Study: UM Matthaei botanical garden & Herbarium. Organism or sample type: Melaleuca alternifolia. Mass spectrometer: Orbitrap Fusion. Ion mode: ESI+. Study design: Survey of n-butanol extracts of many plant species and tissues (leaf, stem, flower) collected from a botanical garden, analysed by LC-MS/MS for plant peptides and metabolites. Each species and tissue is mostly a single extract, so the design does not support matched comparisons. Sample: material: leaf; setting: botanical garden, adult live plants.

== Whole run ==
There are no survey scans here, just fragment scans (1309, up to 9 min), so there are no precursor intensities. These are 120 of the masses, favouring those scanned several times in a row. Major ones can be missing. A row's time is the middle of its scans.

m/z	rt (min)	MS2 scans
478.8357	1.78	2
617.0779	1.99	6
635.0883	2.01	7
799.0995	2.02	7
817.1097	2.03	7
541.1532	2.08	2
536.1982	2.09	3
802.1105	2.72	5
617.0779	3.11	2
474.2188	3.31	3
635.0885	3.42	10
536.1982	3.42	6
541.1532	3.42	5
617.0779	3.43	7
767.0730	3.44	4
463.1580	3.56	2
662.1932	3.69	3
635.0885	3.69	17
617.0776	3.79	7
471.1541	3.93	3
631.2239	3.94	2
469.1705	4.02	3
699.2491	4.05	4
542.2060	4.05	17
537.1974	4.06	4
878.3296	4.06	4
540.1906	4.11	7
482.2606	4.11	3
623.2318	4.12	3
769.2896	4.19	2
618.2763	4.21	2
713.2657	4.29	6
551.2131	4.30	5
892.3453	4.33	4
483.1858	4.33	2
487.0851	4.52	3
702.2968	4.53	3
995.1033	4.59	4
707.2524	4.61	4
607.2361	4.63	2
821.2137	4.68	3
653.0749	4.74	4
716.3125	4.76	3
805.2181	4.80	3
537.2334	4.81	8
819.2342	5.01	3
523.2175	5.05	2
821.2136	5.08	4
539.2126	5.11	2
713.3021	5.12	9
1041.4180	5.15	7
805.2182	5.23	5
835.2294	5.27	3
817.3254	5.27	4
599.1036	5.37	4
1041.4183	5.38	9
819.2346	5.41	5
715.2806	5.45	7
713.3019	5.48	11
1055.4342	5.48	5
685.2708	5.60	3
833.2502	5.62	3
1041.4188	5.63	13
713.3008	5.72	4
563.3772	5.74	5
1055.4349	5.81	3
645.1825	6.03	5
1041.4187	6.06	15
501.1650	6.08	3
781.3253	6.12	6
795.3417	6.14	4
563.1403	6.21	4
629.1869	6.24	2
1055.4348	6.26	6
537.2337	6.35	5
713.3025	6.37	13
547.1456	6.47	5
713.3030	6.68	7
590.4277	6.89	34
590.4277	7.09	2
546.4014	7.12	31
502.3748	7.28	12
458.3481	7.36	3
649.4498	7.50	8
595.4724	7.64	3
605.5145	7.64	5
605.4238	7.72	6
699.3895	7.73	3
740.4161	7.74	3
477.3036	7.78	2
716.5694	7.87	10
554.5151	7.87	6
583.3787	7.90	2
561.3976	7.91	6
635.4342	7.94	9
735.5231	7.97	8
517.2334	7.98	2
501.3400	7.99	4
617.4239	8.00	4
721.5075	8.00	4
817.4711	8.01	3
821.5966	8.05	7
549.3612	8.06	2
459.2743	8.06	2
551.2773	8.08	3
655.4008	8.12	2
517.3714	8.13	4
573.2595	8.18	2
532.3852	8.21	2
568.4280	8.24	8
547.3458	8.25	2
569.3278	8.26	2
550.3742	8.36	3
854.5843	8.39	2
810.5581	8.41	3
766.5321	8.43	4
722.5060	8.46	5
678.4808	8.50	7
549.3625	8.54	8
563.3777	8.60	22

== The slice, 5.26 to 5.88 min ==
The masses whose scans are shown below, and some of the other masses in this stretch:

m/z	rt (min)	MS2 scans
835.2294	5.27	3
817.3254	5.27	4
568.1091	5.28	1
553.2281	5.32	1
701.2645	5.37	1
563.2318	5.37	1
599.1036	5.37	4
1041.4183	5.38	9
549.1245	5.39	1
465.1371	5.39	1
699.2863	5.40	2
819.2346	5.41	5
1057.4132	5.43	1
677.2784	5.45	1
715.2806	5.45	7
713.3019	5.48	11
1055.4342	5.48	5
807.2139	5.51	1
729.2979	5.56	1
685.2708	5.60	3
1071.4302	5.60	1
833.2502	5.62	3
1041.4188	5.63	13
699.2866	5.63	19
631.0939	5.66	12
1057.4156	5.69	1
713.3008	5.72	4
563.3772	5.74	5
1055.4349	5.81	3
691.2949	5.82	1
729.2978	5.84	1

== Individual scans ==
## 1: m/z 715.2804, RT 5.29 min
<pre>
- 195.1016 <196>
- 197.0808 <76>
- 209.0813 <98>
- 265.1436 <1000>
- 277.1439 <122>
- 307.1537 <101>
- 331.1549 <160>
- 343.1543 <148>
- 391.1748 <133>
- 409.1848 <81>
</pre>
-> Best ion formula, uncertain: C33H47O17+. (p = 0.77).
Fragment ions:
195.1016 C11H15O3+
197.0808 C10H13O4+
209.0813 C11H13O4+
265.1436 C15H21O4+
277.1439 C16H21O4+
307.1537 C17H23O5+
331.1549 C19H23O5+
343.1543 C20H23O5+
391.1748 C21H27O7+
409.1848 C21H29O8+

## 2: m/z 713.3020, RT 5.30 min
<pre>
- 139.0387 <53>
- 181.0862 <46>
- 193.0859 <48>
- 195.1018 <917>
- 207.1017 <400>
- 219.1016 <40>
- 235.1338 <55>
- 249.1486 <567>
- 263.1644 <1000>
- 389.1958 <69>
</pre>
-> Best ion formula, uncertain: C34H49O16+. (p = 0.53).
Fragment ions:
139.0387 C7H7O3+
181.0862 C10H13O3+
193.0859 C11H13O3+
195.1018 C11H15O3+
207.1017 C12H15O3+
235.1338 C14H19O3+
249.1486 C15H21O3+
263.1644 C16H23O3+
389.1958 C22H29O6+

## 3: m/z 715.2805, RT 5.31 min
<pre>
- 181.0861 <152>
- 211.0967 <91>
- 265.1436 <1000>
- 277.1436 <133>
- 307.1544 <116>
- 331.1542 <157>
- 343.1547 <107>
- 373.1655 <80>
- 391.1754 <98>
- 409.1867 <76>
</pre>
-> Best ion formula, uncertain: C33H47O17+. (p = 0.77).
Fragment ions:
181.0861 C10H13O3+
211.0967 C11H15O4+
265.1436 C15H21O4+
277.1436 C16H21O4+
307.1544 C17H23O5+
331.1542 C19H23O5+
343.1547 C20H23O5+
373.1655 C21H25O6+
391.1754 C21H27O7+
409.1867 C21H29O8+

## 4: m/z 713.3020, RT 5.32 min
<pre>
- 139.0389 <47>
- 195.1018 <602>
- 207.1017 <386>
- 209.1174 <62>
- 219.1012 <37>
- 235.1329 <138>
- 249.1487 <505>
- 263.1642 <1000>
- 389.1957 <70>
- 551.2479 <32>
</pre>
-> Best ion formula, uncertain: C34H49O16+. (p = 0.53).
Fragment ions:
139.0389 C7H7O3+
195.1018 C11H15O3+
207.1017 C12H15O3+
209.1174 C12H17O3+
235.1329 C14H19O3+
249.1487 C15H21O3+
263.1642 C16H23O3+
389.1957 C22H29O6+

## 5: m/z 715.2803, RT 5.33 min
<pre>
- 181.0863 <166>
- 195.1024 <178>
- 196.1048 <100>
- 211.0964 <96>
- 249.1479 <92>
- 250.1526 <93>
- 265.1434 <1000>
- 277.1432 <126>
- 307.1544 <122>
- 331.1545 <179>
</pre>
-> Best ion formula, uncertain: C33H47O17+. (p = 0.77).
Fragment ions:
181.0863 C10H13O3+
195.1024 C11H15O3+
211.0964 C11H15O4+
249.1479 C15H21O3+
265.1434 C15H21O4+
277.1432 C16H21O4+
307.1544 C17H23O5+
331.1545 C19H23O5+

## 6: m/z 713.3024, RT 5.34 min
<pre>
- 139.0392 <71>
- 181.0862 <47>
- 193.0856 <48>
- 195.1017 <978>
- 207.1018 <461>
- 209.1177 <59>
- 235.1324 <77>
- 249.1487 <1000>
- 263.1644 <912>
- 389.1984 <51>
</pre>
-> Best ion formula, uncertain: C34H49O16+. (p = 0.53).
Fragment ions:
139.0392 C7H7O3+
181.0862 C10H13O3+
193.0856 C11H13O3+
195.1017 C11H15O3+
207.1018 C12H15O3+
209.1177 C12H17O3+
235.1324 C14H19O3+
249.1487 C15H21O3+
263.1644 C16H23O3+

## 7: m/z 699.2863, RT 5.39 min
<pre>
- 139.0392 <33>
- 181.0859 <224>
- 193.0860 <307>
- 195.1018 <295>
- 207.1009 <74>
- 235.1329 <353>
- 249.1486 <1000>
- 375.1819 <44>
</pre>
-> Best ion formula, uncertain: C33H47O16+. This ion alone may not settle the call. (p = 0.51).
Fragment ions:
181.0859 C10H13O3+
193.0860 C11H13O3+
195.1018 C11H15O3+
207.1009 C12H15O3+
235.1329 C14H19O3+
249.1486 C15H21O3+
375.1819 C21H27O6+

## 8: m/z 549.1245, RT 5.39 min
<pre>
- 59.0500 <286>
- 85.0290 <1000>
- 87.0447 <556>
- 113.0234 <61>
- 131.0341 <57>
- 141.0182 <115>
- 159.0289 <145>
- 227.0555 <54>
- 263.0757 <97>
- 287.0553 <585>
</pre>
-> Best ion formula, uncertain: C25H25O14+. (p = 0.84).
Fragment ions:
59.0500 C3H7O+
85.0290 C4H5O2+
87.0447 C4H7O2+
113.0234 C5H5O3+
131.0341 C5H7O4+
141.0182 C6H5O4+
159.0289 C6H7O5+
227.0555 C10H11O6+
263.0757 C10H15O8+
287.0553 C15H11O6+
Ranked candidates for C25H24O14 [M+H]+:
O=C(O)CC(=O)COCC1OC(Oc2c(-c3ccc(O)cc3)oc3cc(O)cc(O)c3c2=O)C(O)C(O)C1O (0.10)
not listed (0.90)

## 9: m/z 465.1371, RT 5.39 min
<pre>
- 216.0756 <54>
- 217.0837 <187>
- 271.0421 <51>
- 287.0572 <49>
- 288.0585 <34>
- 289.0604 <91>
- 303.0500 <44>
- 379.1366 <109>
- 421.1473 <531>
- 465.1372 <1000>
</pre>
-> C20H26NaO11+; most likely C20H26O11 as [M+Na]+. No structure assigned. (p = 0.94).
Fragment ions:
216.0756 C11H13NaO3+•
217.0837 C11H14NaO3+
271.0421 C9H12NaO8+
379.1366 C17H24NaO8+ loss of C3H2O3
421.1473 C19H26NaO9+ loss of CO2
465.1372 precursor
Ranked candidates for C20H26O11 [M+Na]+:
CC=Cc1cc(OC)c(OC2OC(COC(=O)CC(=O)O)C(O)C(O)C2O)c(OC)c1 (in silico) (0.18)
not listed (0.82)

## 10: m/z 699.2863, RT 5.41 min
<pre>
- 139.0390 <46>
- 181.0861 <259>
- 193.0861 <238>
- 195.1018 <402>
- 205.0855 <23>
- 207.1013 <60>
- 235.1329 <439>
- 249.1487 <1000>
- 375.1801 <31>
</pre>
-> Best ion formula, uncertain: C33H47O16+. This ion alone may not settle the call. (p = 0.71).
Fragment ions:
139.0390 C7H7O3+
181.0861 C10H13O3+
193.0861 C11H13O3+
195.1018 C11H15O3+
207.1013 C12H15O3+
235.1329 C14H19O3+
249.1487 C15H21O3+

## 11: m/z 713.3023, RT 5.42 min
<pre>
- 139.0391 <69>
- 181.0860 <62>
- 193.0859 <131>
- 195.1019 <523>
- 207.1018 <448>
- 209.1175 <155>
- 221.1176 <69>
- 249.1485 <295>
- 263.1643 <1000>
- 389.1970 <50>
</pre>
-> Best ion formula, uncertain: C34H49O16+. (p = 0.53).
Fragment ions:
139.0391 C7H7O3+
181.0860 C10H13O3+
193.0859 C11H13O3+
195.1019 C11H15O3+
207.1018 C12H15O3+
209.1175 C12H17O3+
221.1176 C13H17O3+
249.1485 C15H21O3+
263.1643 C16H23O3+
389.1970 C22H29O6+

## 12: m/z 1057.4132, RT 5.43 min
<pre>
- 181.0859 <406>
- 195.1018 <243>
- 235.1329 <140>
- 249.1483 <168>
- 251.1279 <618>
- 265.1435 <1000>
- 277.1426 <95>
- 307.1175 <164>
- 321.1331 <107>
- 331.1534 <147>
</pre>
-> Formula: undetermined. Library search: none.

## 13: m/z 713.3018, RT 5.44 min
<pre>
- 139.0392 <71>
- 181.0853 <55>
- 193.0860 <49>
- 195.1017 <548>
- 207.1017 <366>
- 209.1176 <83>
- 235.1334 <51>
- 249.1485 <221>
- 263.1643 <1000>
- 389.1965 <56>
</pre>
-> Best ion formula, uncertain: C34H49O16+. (p = 0.53).
Fragment ions:
139.0392 C7H7O3+
181.0853 C10H13O3+
193.0860 C11H13O3+
195.1017 C11H15O3+
207.1017 C12H15O3+
209.1176 C12H17O3+
235.1334 C14H19O3+
249.1485 C15H21O3+
263.1643 C16H23O3+
389.1965 C22H29O6+

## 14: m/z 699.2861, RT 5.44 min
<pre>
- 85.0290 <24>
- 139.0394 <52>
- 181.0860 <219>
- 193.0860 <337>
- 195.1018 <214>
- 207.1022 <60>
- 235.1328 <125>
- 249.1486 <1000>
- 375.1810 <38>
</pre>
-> Best ion formula, uncertain: C33H47O16+. This ion alone may not settle the call. (p = 0.65).
Fragment ions:
139.0394 C7H7O3+
181.0860 C10H13O3+
193.0860 C11H13O3+
195.1018 C11H15O3+
207.1022 C12H15O3+
235.1328 C14H19O3+
249.1486 C15H21O3+

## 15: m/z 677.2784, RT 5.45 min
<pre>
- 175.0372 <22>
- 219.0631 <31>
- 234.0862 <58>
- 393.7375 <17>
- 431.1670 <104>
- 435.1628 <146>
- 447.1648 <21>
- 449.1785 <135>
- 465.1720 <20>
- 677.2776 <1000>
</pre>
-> Best ion formula, uncertain: C32H46NaO14+. (p = 0.70).
Fragment ions:
175.0372 C8H8NaO3+
219.0631 C10H12NaO4+
234.0862 C11H15NaO4+•
431.1670 C21H28NaO8+
435.1628 C20H28NaO9+
449.1785 C21H30NaO9+
465.1720 C21H30NaO10+
677.2776 precursor

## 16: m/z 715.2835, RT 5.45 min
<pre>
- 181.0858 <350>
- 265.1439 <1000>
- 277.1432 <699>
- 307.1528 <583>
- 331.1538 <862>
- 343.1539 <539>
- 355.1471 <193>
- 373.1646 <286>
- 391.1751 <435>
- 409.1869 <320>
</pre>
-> Best ion formula, uncertain: C33H47O17+. (p = 0.77).
Fragment ions:
181.0858 C10H13O3+
265.1439 C15H21O4+
277.1432 C16H21O4+
307.1528 C17H23O5+
331.1538 C19H23O5+
343.1539 C20H23O5+
355.1471 C28H19+
373.1646 C21H25O6+
391.1751 C21H27O7+
409.1869 C21H29O8+

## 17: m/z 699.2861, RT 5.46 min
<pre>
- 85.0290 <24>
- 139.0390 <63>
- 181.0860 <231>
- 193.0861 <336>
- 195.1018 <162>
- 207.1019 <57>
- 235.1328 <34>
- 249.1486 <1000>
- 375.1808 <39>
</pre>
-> Best ion formula, uncertain: C33H47O16+. This ion alone may not settle the call. (p = 0.64).
Fragment ions:
139.0390 C7H7O3+
181.0860 C10H13O3+
193.0861 C11H13O3+
195.1018 C11H15O3+
207.1019 C12H15O3+
249.1486 C15H21O3+

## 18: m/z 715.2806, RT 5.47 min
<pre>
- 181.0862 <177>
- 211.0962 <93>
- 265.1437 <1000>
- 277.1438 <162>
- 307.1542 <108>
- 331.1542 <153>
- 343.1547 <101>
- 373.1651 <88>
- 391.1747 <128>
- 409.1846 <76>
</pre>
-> Best ion formula, uncertain: C33H47O17+. (p = 0.77).
Fragment ions:
181.0862 C10H13O3+
211.0962 C11H15O4+
265.1437 C15H21O4+
277.1438 C16H21O4+
307.1542 C17H23O5+
331.1542 C19H23O5+
343.1547 C20H23O5+
373.1651 C21H25O6+
391.1747 C21H27O7+
409.1846 C21H29O8+

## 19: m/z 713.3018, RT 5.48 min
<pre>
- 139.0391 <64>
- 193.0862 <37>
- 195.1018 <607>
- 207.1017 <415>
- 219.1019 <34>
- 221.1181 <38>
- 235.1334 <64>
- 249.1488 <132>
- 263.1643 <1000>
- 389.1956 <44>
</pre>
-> Best ion formula, uncertain: C34H49O16+. (p = 0.53).
Fragment ions:
139.0391 C7H7O3+
195.1018 C11H15O3+
207.1017 C12H15O3+
235.1334 C14H19O3+
249.1488 C15H21O3+
263.1643 C16H23O3+
389.1956 C22H29O6+

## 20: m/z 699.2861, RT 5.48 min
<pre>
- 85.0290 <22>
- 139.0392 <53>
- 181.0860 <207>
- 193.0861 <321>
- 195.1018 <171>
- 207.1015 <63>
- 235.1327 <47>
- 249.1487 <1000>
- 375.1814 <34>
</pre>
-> Best ion formula, uncertain: C33H47O16+. This ion alone may not settle the call. (p = 0.68).
Fragment ions:
139.0392 C7H7O3+
181.0860 C10H13O3+
193.0861 C11H13O3+
195.1018 C11H15O3+
207.1015 C12H15O3+
235.1327 C14H19O3+
249.1487 C15H21O3+

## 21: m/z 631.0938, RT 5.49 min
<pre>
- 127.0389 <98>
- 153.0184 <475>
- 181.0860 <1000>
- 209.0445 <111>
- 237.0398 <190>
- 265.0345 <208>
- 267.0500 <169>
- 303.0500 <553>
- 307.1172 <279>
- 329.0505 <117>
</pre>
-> [M+H]+ of C28H22O17; a weak lead is O=C(OC1C(Oc2c(-c3ccc(O)c(O)c3)oc3cc(O)cc(O)c3c2=O)OC(C(=O)O)C(O)C1O)c1cc(O)c(O)c(O)c1 or something close to it. (p = 0.52). Class: Flavonoids.
Fragment ions:
127.0389 C6H7O3+
153.0184 C7H5O4+
181.0860 C10H13O3+
209.0445 C10H9O5+
237.0398 C11H9O6+
265.0345 C12H9O7+
267.0500 C12H11O7+
303.0500 C15H11O7+
329.0505 C13H13O10+

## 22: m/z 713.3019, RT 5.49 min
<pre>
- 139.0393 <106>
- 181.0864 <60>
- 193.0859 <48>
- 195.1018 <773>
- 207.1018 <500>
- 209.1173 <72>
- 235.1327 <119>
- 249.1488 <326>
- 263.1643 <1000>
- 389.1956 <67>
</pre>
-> Best ion formula, uncertain: C34H49O16+. (p = 0.53).
Fragment ions:
139.0393 C7H7O3+
181.0864 C10H13O3+
193.0859 C11H13O3+
195.1018 C11H15O3+
207.1018 C12H15O3+
209.1173 C12H17O3+
235.1327 C14H19O3+
249.1488 C15H21O3+
263.1643 C16H23O3+
389.1956 C22H29O6+

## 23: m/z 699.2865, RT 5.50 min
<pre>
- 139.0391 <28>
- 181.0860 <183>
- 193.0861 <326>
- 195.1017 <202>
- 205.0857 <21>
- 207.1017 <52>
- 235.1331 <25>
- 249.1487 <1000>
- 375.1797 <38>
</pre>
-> Best ion formula, uncertain: C33H47O16+. This ion alone may not settle the call. (p = 0.64).
Fragment ions:
181.0860 C10H13O3+
193.0861 C11H13O3+
195.1017 C11H15O3+
207.1017 C12H15O3+
249.1487 C15H21O3+

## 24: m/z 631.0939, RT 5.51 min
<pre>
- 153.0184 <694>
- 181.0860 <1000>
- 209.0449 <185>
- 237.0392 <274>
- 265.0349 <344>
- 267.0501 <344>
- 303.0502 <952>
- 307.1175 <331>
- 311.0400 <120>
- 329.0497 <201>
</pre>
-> [M+H]+ of C28H22O17; a weak lead is O=C(OC1C(Oc2c(-c3ccc(O)c(O)c3)oc3cc(O)cc(O)c3c2=O)OC(C(=O)O)C(O)C1O)c1cc(O)c(O)c(O)c1 or something close to it. (p = 0.52). Class: Flavonoids.
Fragment ions:
153.0184 C7H5O4+
181.0860 C10H13O3+
209.0449 C10H9O5+
237.0392 C11H9O6+
265.0349 C12H9O7+
267.0501 C12H11O7+
303.0502 C15H11O7+
311.0400 C13H11O9+
329.0497 C13H13O10+

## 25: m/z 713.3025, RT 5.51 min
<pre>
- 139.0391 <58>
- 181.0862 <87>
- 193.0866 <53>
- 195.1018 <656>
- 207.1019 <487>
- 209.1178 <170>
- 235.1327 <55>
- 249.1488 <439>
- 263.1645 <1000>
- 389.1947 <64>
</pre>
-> Best ion formula, uncertain: C34H49O16+. (p = 0.53).
Fragment ions:
139.0391 C7H7O3+
181.0862 C10H13O3+
193.0866 C11H13O3+
195.1018 C11H15O3+
207.1019 C12H15O3+
209.1178 C12H17O3+
235.1327 C14H19O3+
249.1488 C15H21O3+
263.1645 C16H23O3+
389.1947 C22H29O6+

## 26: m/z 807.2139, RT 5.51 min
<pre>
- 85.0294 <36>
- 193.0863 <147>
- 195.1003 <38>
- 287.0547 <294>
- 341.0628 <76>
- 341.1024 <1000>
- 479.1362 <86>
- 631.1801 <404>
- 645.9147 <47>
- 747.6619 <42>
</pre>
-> Best ion formula, uncertain: C40H39O18+. (p = 0.52).
Fragment ions:
193.0863 C11H13O3+
287.0547 C15H11O6+
341.1024 C19H17O6+
479.1362 C26H23O9+
631.1801 C34H31O12+

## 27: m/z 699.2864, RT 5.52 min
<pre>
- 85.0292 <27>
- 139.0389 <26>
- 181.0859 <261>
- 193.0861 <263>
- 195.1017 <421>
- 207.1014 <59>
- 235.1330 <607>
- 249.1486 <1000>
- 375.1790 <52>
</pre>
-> Best ion formula, uncertain: C33H47O16+. This ion alone may not settle the call. (p = 0.64).
Fragment ions:
181.0859 C10H13O3+
193.0861 C11H13O3+
195.1017 C11H15O3+
207.1014 C12H15O3+
235.1330 C14H19O3+
249.1486 C15H21O3+
375.1790 C21H27O6+

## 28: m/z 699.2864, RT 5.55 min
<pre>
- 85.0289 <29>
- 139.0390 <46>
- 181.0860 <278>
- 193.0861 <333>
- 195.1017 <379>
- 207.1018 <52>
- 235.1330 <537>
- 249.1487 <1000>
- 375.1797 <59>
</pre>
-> C33H47O16+ fits the precursor's mass; [M+H]+ of C33H46O16. Structure not assigned.
Fragment ions:
139.0390 C7H7O3+
181.0860 C10H13O3+
193.0861 C11H13O3+
195.1017 C11H15O3+
207.1018 C12H15O3+
235.1330 C14H19O3+
249.1487 C15H21O3+
375.1797 C21H27O6+

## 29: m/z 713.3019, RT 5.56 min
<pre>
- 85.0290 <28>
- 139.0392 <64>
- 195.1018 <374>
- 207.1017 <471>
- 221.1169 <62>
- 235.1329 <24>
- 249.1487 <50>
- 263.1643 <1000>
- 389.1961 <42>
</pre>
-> Best ion formula, uncertain: C34H49O16+. (p = 0.53).
Fragment ions:
139.0392 C7H7O3+
195.1018 C11H15O3+
207.1017 C12H15O3+
221.1169 C13H17O3+
249.1487 C15H21O3+
263.1643 C16H23O3+
389.1961 C22H29O6+

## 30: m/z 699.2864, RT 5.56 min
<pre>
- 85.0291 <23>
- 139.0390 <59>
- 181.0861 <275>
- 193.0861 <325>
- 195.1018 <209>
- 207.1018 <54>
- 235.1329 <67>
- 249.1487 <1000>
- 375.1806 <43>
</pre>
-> Best ion formula, uncertain: C33H47O16+. This ion alone may not settle the call. (p = 0.66).
Fragment ions:
139.0390 C7H7O3+
181.0861 C10H13O3+
193.0861 C11H13O3+
195.1018 C11H15O3+
207.1018 C12H15O3+
235.1329 C14H19O3+
249.1487 C15H21O3+
375.1806 C21H27O6+

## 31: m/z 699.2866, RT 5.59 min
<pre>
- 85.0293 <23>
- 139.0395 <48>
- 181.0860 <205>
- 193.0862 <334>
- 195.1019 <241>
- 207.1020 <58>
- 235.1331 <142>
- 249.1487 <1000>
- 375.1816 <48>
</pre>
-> Best ion formula, uncertain: C33H47O16+. This ion alone may not settle the call. (p = 0.51).
Fragment ions:
139.0395 C7H7O3+
181.0860 C10H13O3+
193.0862 C11H13O3+
195.1019 C11H15O3+
207.1020 C12H15O3+
235.1331 C14H19O3+
249.1487 C15H21O3+
375.1816 C21H27O6+

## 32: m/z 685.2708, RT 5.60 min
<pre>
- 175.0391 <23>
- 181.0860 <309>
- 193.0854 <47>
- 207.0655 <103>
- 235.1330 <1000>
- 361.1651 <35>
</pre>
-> Best ion formula, uncertain: C32H45O16+. (p = 0.82).
Fragment ions:
181.0860 C10H13O3+
193.0854 C11H13O3+
207.0655 C11H11O4+
235.1330 C14H19O3+

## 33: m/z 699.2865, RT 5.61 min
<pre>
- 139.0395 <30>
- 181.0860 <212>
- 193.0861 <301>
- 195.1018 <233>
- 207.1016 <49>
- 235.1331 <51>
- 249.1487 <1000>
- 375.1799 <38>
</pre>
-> Best ion formula, uncertain: C33H47O16+. This ion alone may not settle the call. (p = 0.68).
Fragment ions:
181.0860 C10H13O3+
193.0861 C11H13O3+
195.1018 C11H15O3+
207.1016 C12H15O3+
235.1331 C14H19O3+
249.1487 C15H21O3+

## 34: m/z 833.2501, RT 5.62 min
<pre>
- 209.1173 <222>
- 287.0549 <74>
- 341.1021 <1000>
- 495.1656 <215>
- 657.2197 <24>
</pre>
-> C39H45O20+; most likely C39H44O20 as [M+H]+. No structure assigned. (p = 0.92).
Fragment ions:
209.1173 C12H17O3+
287.0549 C15H11O6+
341.1021 C19H17O6+
495.1656 C27H27O9+

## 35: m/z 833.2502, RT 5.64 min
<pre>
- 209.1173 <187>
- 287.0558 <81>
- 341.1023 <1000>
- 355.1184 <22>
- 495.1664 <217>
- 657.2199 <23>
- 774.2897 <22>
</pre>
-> C39H45O20+; most likely C39H44O20 as [M+H]+. No structure assigned. (p = 0.92).
Fragment ions:
209.1173 C12H17O3+
287.0558 C15H11O6+
341.1023 C19H17O6+
495.1664 C27H27O9+

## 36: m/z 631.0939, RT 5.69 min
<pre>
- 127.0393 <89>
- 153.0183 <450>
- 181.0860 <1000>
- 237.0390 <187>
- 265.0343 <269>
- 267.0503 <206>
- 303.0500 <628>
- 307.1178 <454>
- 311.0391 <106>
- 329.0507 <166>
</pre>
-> [M+H]+ of C28H22O17; a weak lead is O=C(OC1C(Oc2c(-c3ccc(O)c(O)c3)oc3cc(O)cc(O)c3c2=O)OC(C(=O)O)C(O)C1O)c1cc(O)c(O)c(O)c1 or something close to it. (p = 0.52). Class: Flavonoids.
Fragment ions:
127.0393 C6H7O3+
153.0183 C7H5O4+
181.0860 C10H13O3+
237.0390 C11H9O6+
265.0343 C12H9O7+
267.0503 C12H11O7+
303.0500 C15H11O7+
311.0391 C13H11O9+
329.0507 C13H13O10+

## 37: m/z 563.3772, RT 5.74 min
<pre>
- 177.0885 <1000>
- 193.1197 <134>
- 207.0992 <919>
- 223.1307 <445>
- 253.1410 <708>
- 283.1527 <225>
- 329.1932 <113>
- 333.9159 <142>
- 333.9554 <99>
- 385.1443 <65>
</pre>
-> Formula candidates: C27H56NaO10+ 0.51. The first would be C27H56O10 as [M+Na]+. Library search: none.

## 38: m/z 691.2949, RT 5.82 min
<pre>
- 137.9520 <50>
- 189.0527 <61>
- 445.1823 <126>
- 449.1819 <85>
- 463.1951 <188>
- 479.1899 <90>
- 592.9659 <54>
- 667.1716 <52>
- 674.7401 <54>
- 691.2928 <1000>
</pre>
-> Formula candidates: C33H48NaO14+ 0.13. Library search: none.

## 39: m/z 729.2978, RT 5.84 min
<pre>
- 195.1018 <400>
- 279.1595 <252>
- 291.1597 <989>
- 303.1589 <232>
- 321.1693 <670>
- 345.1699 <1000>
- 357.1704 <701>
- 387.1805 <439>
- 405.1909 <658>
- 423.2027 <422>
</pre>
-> Best ion formula, uncertain: C34H49O17+. (p = 0.80).
Fragment ions:
195.1018 C11H15O3+
279.1595 C16H23O4+
291.1597 C17H23O4+
303.1589 C18H23O4+
321.1693 C18H25O5+
345.1699 C20H25O5+
357.1704 C21H25O5+
387.1805 C22H27O6+
405.1909 C22H29O7+
423.2027 C22H31O8+

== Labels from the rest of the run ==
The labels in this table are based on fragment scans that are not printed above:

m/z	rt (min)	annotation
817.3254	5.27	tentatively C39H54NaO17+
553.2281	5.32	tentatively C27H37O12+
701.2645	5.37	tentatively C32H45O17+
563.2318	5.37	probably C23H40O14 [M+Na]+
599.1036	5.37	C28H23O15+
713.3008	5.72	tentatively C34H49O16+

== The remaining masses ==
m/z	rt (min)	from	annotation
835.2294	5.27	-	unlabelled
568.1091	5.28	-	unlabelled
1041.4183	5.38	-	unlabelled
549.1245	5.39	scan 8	tentatively C25H25O14+
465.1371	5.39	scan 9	probably C20H26O11 [M+Na]+
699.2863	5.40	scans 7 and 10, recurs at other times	tentatively C33H47O16+ (perhaps background, or a peak's tail)
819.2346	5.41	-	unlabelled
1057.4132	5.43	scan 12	unlabelled
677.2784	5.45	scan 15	tentatively C32H46NaO14+
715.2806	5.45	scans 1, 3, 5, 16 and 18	tentatively C33H47O17+
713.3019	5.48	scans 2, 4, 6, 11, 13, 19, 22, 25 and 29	tentatively C34H49O16+
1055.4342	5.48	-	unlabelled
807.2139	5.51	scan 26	tentatively C40H39O18+
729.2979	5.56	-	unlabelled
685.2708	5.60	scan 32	tentatively C32H45O16+
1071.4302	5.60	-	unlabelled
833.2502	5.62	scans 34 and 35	probably C39H44O20 [M+H]+
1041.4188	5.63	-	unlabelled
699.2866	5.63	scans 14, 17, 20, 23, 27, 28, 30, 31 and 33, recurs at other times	probably C33H46O16 [M+H]+ (perhaps background, or a peak's tail)
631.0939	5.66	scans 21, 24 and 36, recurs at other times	tentatively O=C(OC1C(Oc2c(-c3ccc(O)c(O)c3)oc3cc(O)cc(O)c3c2=O)OC(C(=O)O)C(O)C1O)c1cc(O)c(O)c(O)c1 or an isomer, C28H22O17 [M+H]+ (perhaps background, or a peak's tail)
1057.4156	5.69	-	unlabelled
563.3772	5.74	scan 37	unlabelled
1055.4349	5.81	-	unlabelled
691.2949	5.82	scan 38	unlabelled
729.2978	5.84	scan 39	tentatively C34H49O17+